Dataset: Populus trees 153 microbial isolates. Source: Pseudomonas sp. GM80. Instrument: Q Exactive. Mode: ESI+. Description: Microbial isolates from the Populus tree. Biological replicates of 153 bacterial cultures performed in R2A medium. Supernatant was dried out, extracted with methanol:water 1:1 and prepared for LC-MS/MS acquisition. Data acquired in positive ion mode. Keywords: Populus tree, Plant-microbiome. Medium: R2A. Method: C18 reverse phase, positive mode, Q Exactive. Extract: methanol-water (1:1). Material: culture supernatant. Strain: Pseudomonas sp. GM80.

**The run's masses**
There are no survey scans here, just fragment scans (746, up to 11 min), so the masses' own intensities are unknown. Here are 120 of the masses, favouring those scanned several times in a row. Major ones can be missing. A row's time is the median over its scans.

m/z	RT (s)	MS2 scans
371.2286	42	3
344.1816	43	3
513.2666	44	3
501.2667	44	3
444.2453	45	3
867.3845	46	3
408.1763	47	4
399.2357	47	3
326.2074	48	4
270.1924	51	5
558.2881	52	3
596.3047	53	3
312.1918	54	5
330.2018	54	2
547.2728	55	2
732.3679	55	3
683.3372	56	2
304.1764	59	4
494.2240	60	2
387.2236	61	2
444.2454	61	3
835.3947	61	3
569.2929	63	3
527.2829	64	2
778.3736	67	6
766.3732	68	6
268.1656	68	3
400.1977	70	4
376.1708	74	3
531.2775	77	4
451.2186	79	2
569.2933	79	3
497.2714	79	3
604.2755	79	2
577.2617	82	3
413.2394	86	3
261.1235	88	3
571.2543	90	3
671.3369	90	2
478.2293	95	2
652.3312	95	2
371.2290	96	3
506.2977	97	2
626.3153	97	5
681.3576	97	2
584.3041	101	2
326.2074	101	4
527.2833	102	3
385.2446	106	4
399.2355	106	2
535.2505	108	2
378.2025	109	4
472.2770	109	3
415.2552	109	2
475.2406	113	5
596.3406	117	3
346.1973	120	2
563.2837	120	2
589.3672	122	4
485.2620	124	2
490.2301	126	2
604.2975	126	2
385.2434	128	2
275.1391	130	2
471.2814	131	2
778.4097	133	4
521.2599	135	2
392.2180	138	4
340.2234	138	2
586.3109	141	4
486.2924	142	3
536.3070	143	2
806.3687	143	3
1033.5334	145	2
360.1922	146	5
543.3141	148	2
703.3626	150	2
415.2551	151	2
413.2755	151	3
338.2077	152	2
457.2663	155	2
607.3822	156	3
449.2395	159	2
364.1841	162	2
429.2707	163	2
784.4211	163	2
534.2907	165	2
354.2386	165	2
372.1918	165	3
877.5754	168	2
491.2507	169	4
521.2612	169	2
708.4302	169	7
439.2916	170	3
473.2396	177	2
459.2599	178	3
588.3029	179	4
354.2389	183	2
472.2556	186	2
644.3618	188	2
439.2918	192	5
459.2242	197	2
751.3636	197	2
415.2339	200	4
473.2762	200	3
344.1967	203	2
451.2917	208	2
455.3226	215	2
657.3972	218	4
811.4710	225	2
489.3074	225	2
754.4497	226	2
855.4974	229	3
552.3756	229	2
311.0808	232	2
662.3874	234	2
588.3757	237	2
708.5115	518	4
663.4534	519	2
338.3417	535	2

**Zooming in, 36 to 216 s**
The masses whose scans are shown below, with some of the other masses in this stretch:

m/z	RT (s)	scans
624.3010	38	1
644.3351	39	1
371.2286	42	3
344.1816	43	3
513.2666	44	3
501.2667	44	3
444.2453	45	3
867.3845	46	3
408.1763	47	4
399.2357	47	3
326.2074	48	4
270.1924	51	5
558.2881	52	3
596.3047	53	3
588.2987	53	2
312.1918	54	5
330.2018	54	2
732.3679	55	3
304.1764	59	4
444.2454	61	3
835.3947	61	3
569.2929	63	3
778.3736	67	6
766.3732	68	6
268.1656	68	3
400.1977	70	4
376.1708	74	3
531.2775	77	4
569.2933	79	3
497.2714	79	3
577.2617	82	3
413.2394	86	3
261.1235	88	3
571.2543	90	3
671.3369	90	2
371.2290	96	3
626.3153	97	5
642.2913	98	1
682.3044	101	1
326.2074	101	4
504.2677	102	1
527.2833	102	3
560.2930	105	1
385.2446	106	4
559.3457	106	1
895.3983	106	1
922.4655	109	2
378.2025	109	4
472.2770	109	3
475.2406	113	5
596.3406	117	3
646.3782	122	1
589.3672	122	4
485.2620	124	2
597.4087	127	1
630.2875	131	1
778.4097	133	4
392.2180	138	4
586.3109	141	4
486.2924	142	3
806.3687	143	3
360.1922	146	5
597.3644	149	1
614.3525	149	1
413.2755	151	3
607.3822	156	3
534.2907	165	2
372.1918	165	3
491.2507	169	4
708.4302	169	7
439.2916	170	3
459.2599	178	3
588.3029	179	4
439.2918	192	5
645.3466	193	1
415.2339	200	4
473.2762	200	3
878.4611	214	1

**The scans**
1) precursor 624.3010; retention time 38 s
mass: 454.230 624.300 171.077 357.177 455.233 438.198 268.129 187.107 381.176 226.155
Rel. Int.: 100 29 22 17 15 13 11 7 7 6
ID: By mass alone: 171.077 C7H11N2O3+. Formula: undetermined. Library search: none.

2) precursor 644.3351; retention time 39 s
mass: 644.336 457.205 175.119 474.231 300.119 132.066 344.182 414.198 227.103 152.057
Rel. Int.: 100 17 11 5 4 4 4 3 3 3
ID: By mass alone: 132.066 C5H10NO3+. Formula: undetermined. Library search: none.

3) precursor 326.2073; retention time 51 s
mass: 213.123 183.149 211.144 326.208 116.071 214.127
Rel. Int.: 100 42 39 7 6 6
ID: C16H28N3O4+; most likely C16H27N3O4 as [M+H]+. No structure assigned. Likely class: Polypeptides.
Structure candidates for C16H27N3O4 [M+H]+, most likely first: Ile-Pro-Pro, CCC(C)C(N)C(=O)N1CCCC1C(=O)N1CCCC1C(=O)O 47%; Leu-Pro-Pro, CC(C)CC(N)C(=O)N1CCCC1C(=O)N1CCCC1C(=O)O 32%; something else 21%
Peak formulas, by exact mass: m/z 116.071 C5H10NO2+; m/z 183.149 C10H19N2O+; m/z 211.144 C11H19N2O2+; m/z 213.123 C10H17N2O3+; m/z 326.208 C16H28N3O4+ (precursor)

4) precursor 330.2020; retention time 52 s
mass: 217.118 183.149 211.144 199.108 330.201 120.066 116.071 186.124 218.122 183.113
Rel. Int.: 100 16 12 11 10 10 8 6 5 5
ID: C15H28N3O5+; most likely C15H27N3O5 as [M+H]+. No structure assigned. Likely class: Carboxylic acids and derivatives.
Structure candidates for C15H27N3O5 [M+H]+, most likely first: Ile-Pro-Thr, CCC(C)C(N)C(=O)N1CCCC1C(=O)NC(C(=O)O)C(C)O 24%; Leu-Pro-Thr, CC(C)CC(N)C(=O)N1CCCC1C(=O)NC(C(=O)O)C(C)O 8%; something else 68%
Peak formulas, by exact mass: m/z 116.071 C5H10NO2+; m/z 120.066 C4H10NO3+; m/z 183.113 C9H15N2O2+; m/z 183.149 C10H19N2O+; m/z 186.124 C8H16N3O2+; m/z 199.108 C9H15N2O3+; m/z 211.144 C11H19N2O2+; m/z 217.118 C9H17N2O4+; m/z 330.201 C15H28N3O5+ (precursor)

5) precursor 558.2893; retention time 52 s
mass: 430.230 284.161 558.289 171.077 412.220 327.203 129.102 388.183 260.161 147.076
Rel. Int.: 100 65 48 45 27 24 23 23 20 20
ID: C23H40N7O9+; most likely C23H39N7O9 as [M+H]+. No structure assigned.
Peak formulas, by exact mass: m/z 129.102 C6H13N2O+; m/z 147.076 C5H11N2O3+; m/z 171.077 C7H11N2O3+; m/z 260.161 C11H22N3O4+; m/z 284.161 C13H22N3O4+; m/z 388.183 C15H26N5O7+; m/z 412.220 C18H30N5O6+; m/z 430.230 C18H32N5O7+; m/z 558.289 C23H40N7O9+ (precursor)

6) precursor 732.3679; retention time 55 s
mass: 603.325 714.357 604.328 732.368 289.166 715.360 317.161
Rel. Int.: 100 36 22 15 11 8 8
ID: Formula only (level 4): C36H51ClFN7O6, [M+H]+.
Peak formulas, by exact mass: m/z 289.166 C15H21N4O2+; m/z 317.161 C16H21N4O3+; m/z 714.357 C36H50ClFN7O5+; m/z 732.368 C36H52ClFN7O6+ (precursor)

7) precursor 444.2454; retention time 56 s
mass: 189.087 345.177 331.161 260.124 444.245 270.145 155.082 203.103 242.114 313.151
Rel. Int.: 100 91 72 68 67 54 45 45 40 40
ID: C19H34N5O7+; most likely C19H33N5O7 as [M+H]+. No structure assigned.
Peak formulas, by exact mass: m/z 155.082 C7H11N2O2+; m/z 189.087 C7H13N2O4+; m/z 203.103 C8H15N2O4+; m/z 242.114 C10H16N3O4+; m/z 260.124 C10H18N3O5+; m/z 270.145 C12H20N3O4+; m/z 313.151 C13H21N4O5+; m/z 331.161 C13H23N4O6+; m/z 345.177 C14H25N4O6+; m/z 444.245 C19H34N5O7+ (precursor)

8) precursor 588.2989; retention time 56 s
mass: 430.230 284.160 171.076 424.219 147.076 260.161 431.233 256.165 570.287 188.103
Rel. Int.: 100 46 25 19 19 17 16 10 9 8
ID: C24H42N7O10+; most likely C24H41N7O10 as [M+H]+. No structure assigned. Likely class: Carboxylic acids and derivatives.
Peak formulas, by exact mass: m/z 147.076 C5H11N2O3+; m/z 171.076 C7H11N2O3+; m/z 188.103 C7H14N3O3+; m/z 256.165 C12H22N3O3+; m/z 260.161 C11H22N3O4+; m/z 284.160 C13H22N3O4+; m/z 430.230 C18H32N5O7+; m/z 570.287 C24H40N7O9+

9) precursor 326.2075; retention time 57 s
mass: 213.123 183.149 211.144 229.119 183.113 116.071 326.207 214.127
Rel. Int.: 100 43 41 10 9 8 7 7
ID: C16H28N3O4+; most likely C16H27N3O4 as [M+H]+. No structure assigned. Likely class: Polypeptides.
Structure candidates for C16H27N3O4 [M+H]+, most likely first: Ile-Pro-Pro, CCC(C)C(N)C(=O)N1CCCC1C(=O)N1CCCC1C(=O)O 47%; Leu-Pro-Pro, CC(C)CC(N)C(=O)N1CCCC1C(=O)N1CCCC1C(=O)O 32%; something else 21%
Peak formulas, by exact mass: m/z 116.071 C5H10NO2+; m/z 183.113 C9H15N2O2+; m/z 183.149 C10H19N2O+; m/z 211.144 C11H19N2O2+; m/z 213.123 C10H17N2O3+; m/z 229.119 C10H17N2O4+; m/z 326.207 C16H28N3O4+ (precursor)

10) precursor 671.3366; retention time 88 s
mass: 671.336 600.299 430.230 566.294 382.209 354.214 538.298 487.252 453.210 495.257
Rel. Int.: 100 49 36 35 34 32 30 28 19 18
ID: Formula: undetermined. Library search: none.

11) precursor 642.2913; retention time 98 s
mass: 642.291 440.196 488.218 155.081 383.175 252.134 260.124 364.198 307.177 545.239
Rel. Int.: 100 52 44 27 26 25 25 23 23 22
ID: By mass alone: 155.081 C7H11N2O2+. Formula: undetermined. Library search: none.

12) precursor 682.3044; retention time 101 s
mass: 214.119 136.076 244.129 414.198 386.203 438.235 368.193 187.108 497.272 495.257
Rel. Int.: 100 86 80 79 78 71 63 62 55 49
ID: By mass alone: 136.076 C8H10NO+. Formula: undetermined. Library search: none.

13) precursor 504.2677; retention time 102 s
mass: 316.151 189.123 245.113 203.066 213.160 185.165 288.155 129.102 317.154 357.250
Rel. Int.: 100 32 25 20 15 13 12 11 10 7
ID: Ion formula probably C21H38N5O9+. A better scan would help confirm this.
Peak formulas, by exact mass: m/z 129.102 C6H13N2O+; m/z 185.165 C10H21N2O+; m/z 189.123 C8H17N2O3+; m/z 203.066 C7H11N2O5+; m/z 213.160 C11H21N2O2+; m/z 245.113 C10H17N2O5+; m/z 288.155 C12H22N3O5+; m/z 316.151 C13H22N3O6+; m/z 357.250 C17H33N4O4+

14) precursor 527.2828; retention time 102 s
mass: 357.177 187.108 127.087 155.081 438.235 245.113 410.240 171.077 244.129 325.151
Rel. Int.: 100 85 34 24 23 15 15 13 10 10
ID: C23H39N6O8+; most likely C23H38N6O8 as [M+H]+. No structure assigned. Likely class: Polypeptides. A better scan would help confirm this.
Peak formulas, by exact mass: m/z 127.087 C6H11N2O+; m/z 155.081 C7H11N2O2+; m/z 171.077 C7H11N2O3+; m/z 187.108 C8H15N2O3+; m/z 244.129 C10H18N3O4+; m/z 245.113 C10H17N2O5+; m/z 325.151 C14H21N4O5+; m/z 357.177 C15H25N4O6+; m/z 410.240 C19H32N5O5+; m/z 438.235 C20H32N5O6+

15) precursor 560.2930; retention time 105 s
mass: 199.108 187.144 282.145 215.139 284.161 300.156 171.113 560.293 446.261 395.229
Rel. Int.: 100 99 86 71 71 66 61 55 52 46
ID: C24H42N5O10+; most likely C24H41N5O10 as [M+H]+. No structure assigned.
Peak formulas, by exact mass: m/z 171.113 C8H15N2O2+; m/z 187.144 C9H19N2O2+; m/z 199.108 C9H15N2O3+; m/z 215.139 C10H19N2O3+; m/z 282.145 C13H20N3O4+; m/z 284.161 C13H22N3O4+; m/z 300.156 C13H22N3O5+; m/z 446.261 C19H36N5O7+; m/z 560.293 C24H42N5O10+ (precursor)

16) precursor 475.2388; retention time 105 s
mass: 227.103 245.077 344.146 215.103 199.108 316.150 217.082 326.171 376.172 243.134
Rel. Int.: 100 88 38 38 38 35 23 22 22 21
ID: Ion formula probably C20H35N4O9+. A better scan would help confirm this.
Peak formulas, by exact mass: m/z 199.108 C9H15N2O3+; m/z 215.103 C9H15N2O4+; m/z 217.082 C8H13N2O5+; m/z 227.103 C10H15N2O4+; m/z 243.134 C11H19N2O4+; m/z 245.077 C9H13N2O6+; m/z 316.150 C13H22N3O6+; m/z 326.171 C15H24N3O5+; m/z 344.146 C14H22N3O7+; m/z 376.172 C15H26N3O8+

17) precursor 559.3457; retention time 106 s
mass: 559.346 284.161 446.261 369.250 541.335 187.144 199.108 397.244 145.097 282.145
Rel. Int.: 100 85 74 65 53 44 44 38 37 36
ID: Ion formula probably C25H47N6O8+. Another ion of the same compound would help confirm this.
Peak formulas, by exact mass: m/z 145.097 C6H13N2O2+; m/z 187.144 C9H19N2O2+; m/z 199.108 C9H15N2O3+; m/z 282.145 C13H20N3O4+; m/z 284.161 C13H22N3O4+; m/z 397.244 C19H33N4O5+; m/z 446.261 C19H36N5O7+; m/z 541.335 C25H45N6O7+; m/z 559.346 C25H47N6O8+ (precursor)

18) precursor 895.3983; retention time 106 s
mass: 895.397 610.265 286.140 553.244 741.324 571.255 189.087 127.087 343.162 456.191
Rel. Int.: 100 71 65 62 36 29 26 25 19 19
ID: [M+H]+ of C38H58N10O13S; a weak lead is CSCCC(NC(=O)C1CCCN1C(=O)CNC(=O)C1CC(O)CN1C(=O)C1CCCN1C(=O)CN)C(=O)NCC(=O)N1CCCC1C(=O)N1CC(O)CC1C(=O)NCC(=O)O or something close to it.
Structure candidates for C38H58N10O13S [M+H]+, most likely first: CSCCC(NC(=O)C1CCCN1C(=O)CNC(=O)C1CC(O)CN1C(=O)C1CCCN1C(=O)CN)C(=O)NCC(=O)N1CCCC1C(=O)N1CC(O)CC1C(=O)NCC(=O)O 27%; CSCCC(NC(=O)CNC(=O)C1CCCN1C(=O)C1CC(O)CN1C(=O)CN)C(=O)N1CCCC1C(=O)NCC(=O)N1CC(O)CC1C(=O)N1CCCC1C(=O)NCC(=O)O 3%; something else 70%
Peak formulas, by exact mass: m/z 127.087 C6H11N2O+; m/z 189.087 C7H13N2O4+; m/z 895.397 C38H59N10O13S+ (precursor)

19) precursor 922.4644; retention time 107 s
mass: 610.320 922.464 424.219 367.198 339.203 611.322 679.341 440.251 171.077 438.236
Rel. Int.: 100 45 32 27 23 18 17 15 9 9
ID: By mass alone: 171.077 C7H11N2O3+. Formula: undetermined. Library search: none.

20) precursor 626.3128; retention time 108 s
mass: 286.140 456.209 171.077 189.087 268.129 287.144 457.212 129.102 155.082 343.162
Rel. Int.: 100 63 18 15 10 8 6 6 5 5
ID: Ion formula probably C27H44N7O10+.
Peak formulas, by exact mass: m/z 129.102 C6H13N2O+; m/z 155.082 C7H11N2O2+; m/z 171.077 C7H11N2O3+; m/z 189.087 C7H13N2O4+; m/z 268.129 C12H18N3O4+; m/z 286.140 C12H20N3O5+; m/z 343.162 C14H23N4O6+; m/z 456.209 C19H30N5O8+

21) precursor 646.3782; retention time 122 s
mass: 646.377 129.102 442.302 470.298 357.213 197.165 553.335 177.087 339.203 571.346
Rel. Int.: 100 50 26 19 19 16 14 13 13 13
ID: Precursor loses C2H5NO2 to 571.346. By mass alone: 129.102 C6H13N2O+. Tentative formulas, best first: C28H52N7O10+, score 0.16. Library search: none.

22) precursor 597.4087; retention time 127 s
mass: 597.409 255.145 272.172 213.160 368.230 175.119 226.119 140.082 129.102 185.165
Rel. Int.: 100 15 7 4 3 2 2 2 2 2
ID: By mass alone: 140.082 C6H10N3O+, 129.102 C6H13N2O+. Formula: undetermined. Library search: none.

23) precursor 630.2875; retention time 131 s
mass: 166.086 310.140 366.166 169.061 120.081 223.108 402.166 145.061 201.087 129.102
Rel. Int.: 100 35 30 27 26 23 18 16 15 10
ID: Ion formula probably C29H40N7O9+. Another ion of the same compound would help confirm this.
Peak formulas, by exact mass: m/z 120.081 C8H10N+; m/z 129.102 C6H13N2O+; m/z 145.061 C5H9N2O3+; m/z 166.086 C9H12NO2+; m/z 169.061 C7H9N2O3+; m/z 201.087 C8H13N2O4+; m/z 223.108 C11H15N2O3+; m/z 310.140 C14H20N3O5+; m/z 366.166 C17H24N3O6+; m/z 402.166 C20H24N3O6+

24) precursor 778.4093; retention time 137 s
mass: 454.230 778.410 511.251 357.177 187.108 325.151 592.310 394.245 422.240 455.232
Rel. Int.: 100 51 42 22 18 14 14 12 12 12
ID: Ion formula probably C35H56N9O11+.
Structure candidates for C35H55N9O11 [M+H]+, most likely first: CC(C)CC(NC(=O)C1CCCN1C(=O)CN)C(=O)NCC(=O)N1CCCC1C(=O)N1CC(O)CC1C(=O)NCC(=O)N1CCCC1C(=O)NC(C)C(=O)O (in silico) 11%; something else 89%
Peak formulas, by exact mass: m/z 187.108 C8H15N2O3+; m/z 511.251 C22H35N6O8+; m/z 592.310 C27H42N7O8+; m/z 778.410 C35H56N9O11+ (precursor)

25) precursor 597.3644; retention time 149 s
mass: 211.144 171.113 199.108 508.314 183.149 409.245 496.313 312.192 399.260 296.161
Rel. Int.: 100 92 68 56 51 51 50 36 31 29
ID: By mass alone: 171.113 C8H15N2O2+. Formula: undetermined. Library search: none.

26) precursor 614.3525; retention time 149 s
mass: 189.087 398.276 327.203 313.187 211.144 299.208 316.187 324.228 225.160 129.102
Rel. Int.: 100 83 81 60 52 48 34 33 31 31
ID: C27H48N7O9+; most likely C27H47N7O9 as [M+H]+. No structure assigned.
Peak formulas, by exact mass: m/z 129.102 C6H13N2O+; m/z 189.087 C7H13N2O4+; m/z 211.144 C11H19N2O2+; m/z 225.160 C12H21N2O2+; m/z 299.208 C14H27N4O3+; m/z 316.187 C14H26N3O5+; m/z 324.228 C17H30N3O3+

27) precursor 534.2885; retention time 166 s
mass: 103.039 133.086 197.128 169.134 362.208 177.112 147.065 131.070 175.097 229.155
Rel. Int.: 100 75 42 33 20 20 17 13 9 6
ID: By mass alone: 169.134 C9H17N2O+, 147.065 C6H11O4+, 133.086 C6H13O3+, 131.070 C6H11O3+, 103.039 C4H7O3+. Formula: undetermined. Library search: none.

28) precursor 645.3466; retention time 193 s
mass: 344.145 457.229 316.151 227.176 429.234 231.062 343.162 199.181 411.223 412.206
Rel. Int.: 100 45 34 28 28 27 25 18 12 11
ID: Formula: undetermined. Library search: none.

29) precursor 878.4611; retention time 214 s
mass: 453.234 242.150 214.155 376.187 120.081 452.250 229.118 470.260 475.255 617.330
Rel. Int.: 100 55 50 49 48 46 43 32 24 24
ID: By mass alone: 120.081 C8H10N+. Formula: undetermined. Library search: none.

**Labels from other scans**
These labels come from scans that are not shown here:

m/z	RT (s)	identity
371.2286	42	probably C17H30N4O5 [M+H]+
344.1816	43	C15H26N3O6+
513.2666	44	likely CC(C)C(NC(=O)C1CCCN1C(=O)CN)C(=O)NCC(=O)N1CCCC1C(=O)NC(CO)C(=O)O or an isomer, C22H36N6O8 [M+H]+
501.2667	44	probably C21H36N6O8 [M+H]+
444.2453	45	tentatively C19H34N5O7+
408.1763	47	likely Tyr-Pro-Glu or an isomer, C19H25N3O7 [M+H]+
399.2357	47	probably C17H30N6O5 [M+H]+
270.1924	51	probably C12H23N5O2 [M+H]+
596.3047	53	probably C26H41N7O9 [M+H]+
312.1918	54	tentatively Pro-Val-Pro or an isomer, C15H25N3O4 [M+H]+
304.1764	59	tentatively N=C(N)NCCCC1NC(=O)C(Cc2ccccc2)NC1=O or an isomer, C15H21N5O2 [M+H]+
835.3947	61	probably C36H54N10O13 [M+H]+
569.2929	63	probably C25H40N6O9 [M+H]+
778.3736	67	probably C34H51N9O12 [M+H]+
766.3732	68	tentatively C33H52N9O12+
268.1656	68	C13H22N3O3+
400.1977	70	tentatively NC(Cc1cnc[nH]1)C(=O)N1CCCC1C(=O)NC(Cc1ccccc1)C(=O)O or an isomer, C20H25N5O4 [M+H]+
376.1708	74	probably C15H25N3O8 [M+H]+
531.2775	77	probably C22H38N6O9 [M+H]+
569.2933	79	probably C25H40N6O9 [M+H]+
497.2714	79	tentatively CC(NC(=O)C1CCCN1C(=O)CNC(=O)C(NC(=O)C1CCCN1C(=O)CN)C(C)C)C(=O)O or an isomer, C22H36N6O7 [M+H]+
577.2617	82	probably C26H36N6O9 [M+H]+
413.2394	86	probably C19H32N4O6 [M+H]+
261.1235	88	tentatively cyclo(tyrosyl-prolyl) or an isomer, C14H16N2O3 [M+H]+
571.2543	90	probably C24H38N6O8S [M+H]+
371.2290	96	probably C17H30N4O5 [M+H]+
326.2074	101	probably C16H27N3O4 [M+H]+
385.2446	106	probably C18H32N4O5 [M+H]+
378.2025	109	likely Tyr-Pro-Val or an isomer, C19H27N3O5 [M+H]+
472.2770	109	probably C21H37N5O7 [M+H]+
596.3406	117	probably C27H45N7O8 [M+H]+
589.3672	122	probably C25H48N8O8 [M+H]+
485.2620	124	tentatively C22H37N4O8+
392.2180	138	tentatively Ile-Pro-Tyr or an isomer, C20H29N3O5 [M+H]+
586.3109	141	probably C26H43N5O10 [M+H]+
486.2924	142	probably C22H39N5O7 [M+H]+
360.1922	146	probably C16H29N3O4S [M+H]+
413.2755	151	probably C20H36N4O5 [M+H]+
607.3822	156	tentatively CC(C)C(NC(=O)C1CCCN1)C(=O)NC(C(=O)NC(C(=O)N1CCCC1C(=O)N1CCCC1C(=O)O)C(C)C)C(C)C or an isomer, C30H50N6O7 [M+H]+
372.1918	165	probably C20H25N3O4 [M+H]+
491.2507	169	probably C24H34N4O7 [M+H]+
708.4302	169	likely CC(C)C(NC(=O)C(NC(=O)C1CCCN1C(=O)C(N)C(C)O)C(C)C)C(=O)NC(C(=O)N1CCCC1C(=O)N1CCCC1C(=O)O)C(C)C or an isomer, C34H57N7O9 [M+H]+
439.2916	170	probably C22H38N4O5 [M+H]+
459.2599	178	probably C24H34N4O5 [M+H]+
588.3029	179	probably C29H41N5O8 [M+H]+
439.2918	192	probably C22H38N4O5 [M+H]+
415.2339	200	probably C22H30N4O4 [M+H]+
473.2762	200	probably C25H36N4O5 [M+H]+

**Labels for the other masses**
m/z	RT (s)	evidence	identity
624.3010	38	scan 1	not assigned
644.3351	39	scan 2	not assigned
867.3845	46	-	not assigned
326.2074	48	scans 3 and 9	probably C16H27N3O4 [M+H]+
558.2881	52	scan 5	probably C23H39N7O9 [M+H]+
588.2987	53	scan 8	probably C24H41N7O10 [M+H]+
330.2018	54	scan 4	probably C15H27N3O5 [M+H]+
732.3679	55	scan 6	probably C36H51ClFN7O6 [M+H]+
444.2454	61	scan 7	probably C19H33N5O7 [M+H]+
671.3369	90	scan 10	not assigned
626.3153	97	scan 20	tentatively C27H44N7O10+
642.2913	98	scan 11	not assigned
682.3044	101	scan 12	not assigned
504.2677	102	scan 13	tentatively C21H38N5O9+
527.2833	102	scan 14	probably C23H38N6O8 [M+H]+
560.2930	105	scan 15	probably C24H41N5O10 [M+H]+
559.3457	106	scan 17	tentatively C25H47N6O8+
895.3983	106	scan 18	tentatively CSCCC(NC(=O)C1CCCN1C(=O)CNC(=O)C1CC(O)CN1C(=O)C1CCCN1C(=O)CN)C(=O)NCC(=O)N1CCCC1C(=O)N1CC(O)CC1C(=O)NCC(=O)O or an isomer, C38H58N10O13S [M+H]+
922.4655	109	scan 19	not assigned
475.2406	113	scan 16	tentatively C20H35N4O9+
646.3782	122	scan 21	not assigned
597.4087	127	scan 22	not assigned
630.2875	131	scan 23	tentatively C29H40N7O9+
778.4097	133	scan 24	tentatively C35H56N9O11+
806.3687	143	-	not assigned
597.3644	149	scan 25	not assigned
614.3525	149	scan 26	probably C27H47N7O9 [M+H]+
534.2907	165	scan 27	not assigned
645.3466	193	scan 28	not assigned
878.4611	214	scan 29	not assigned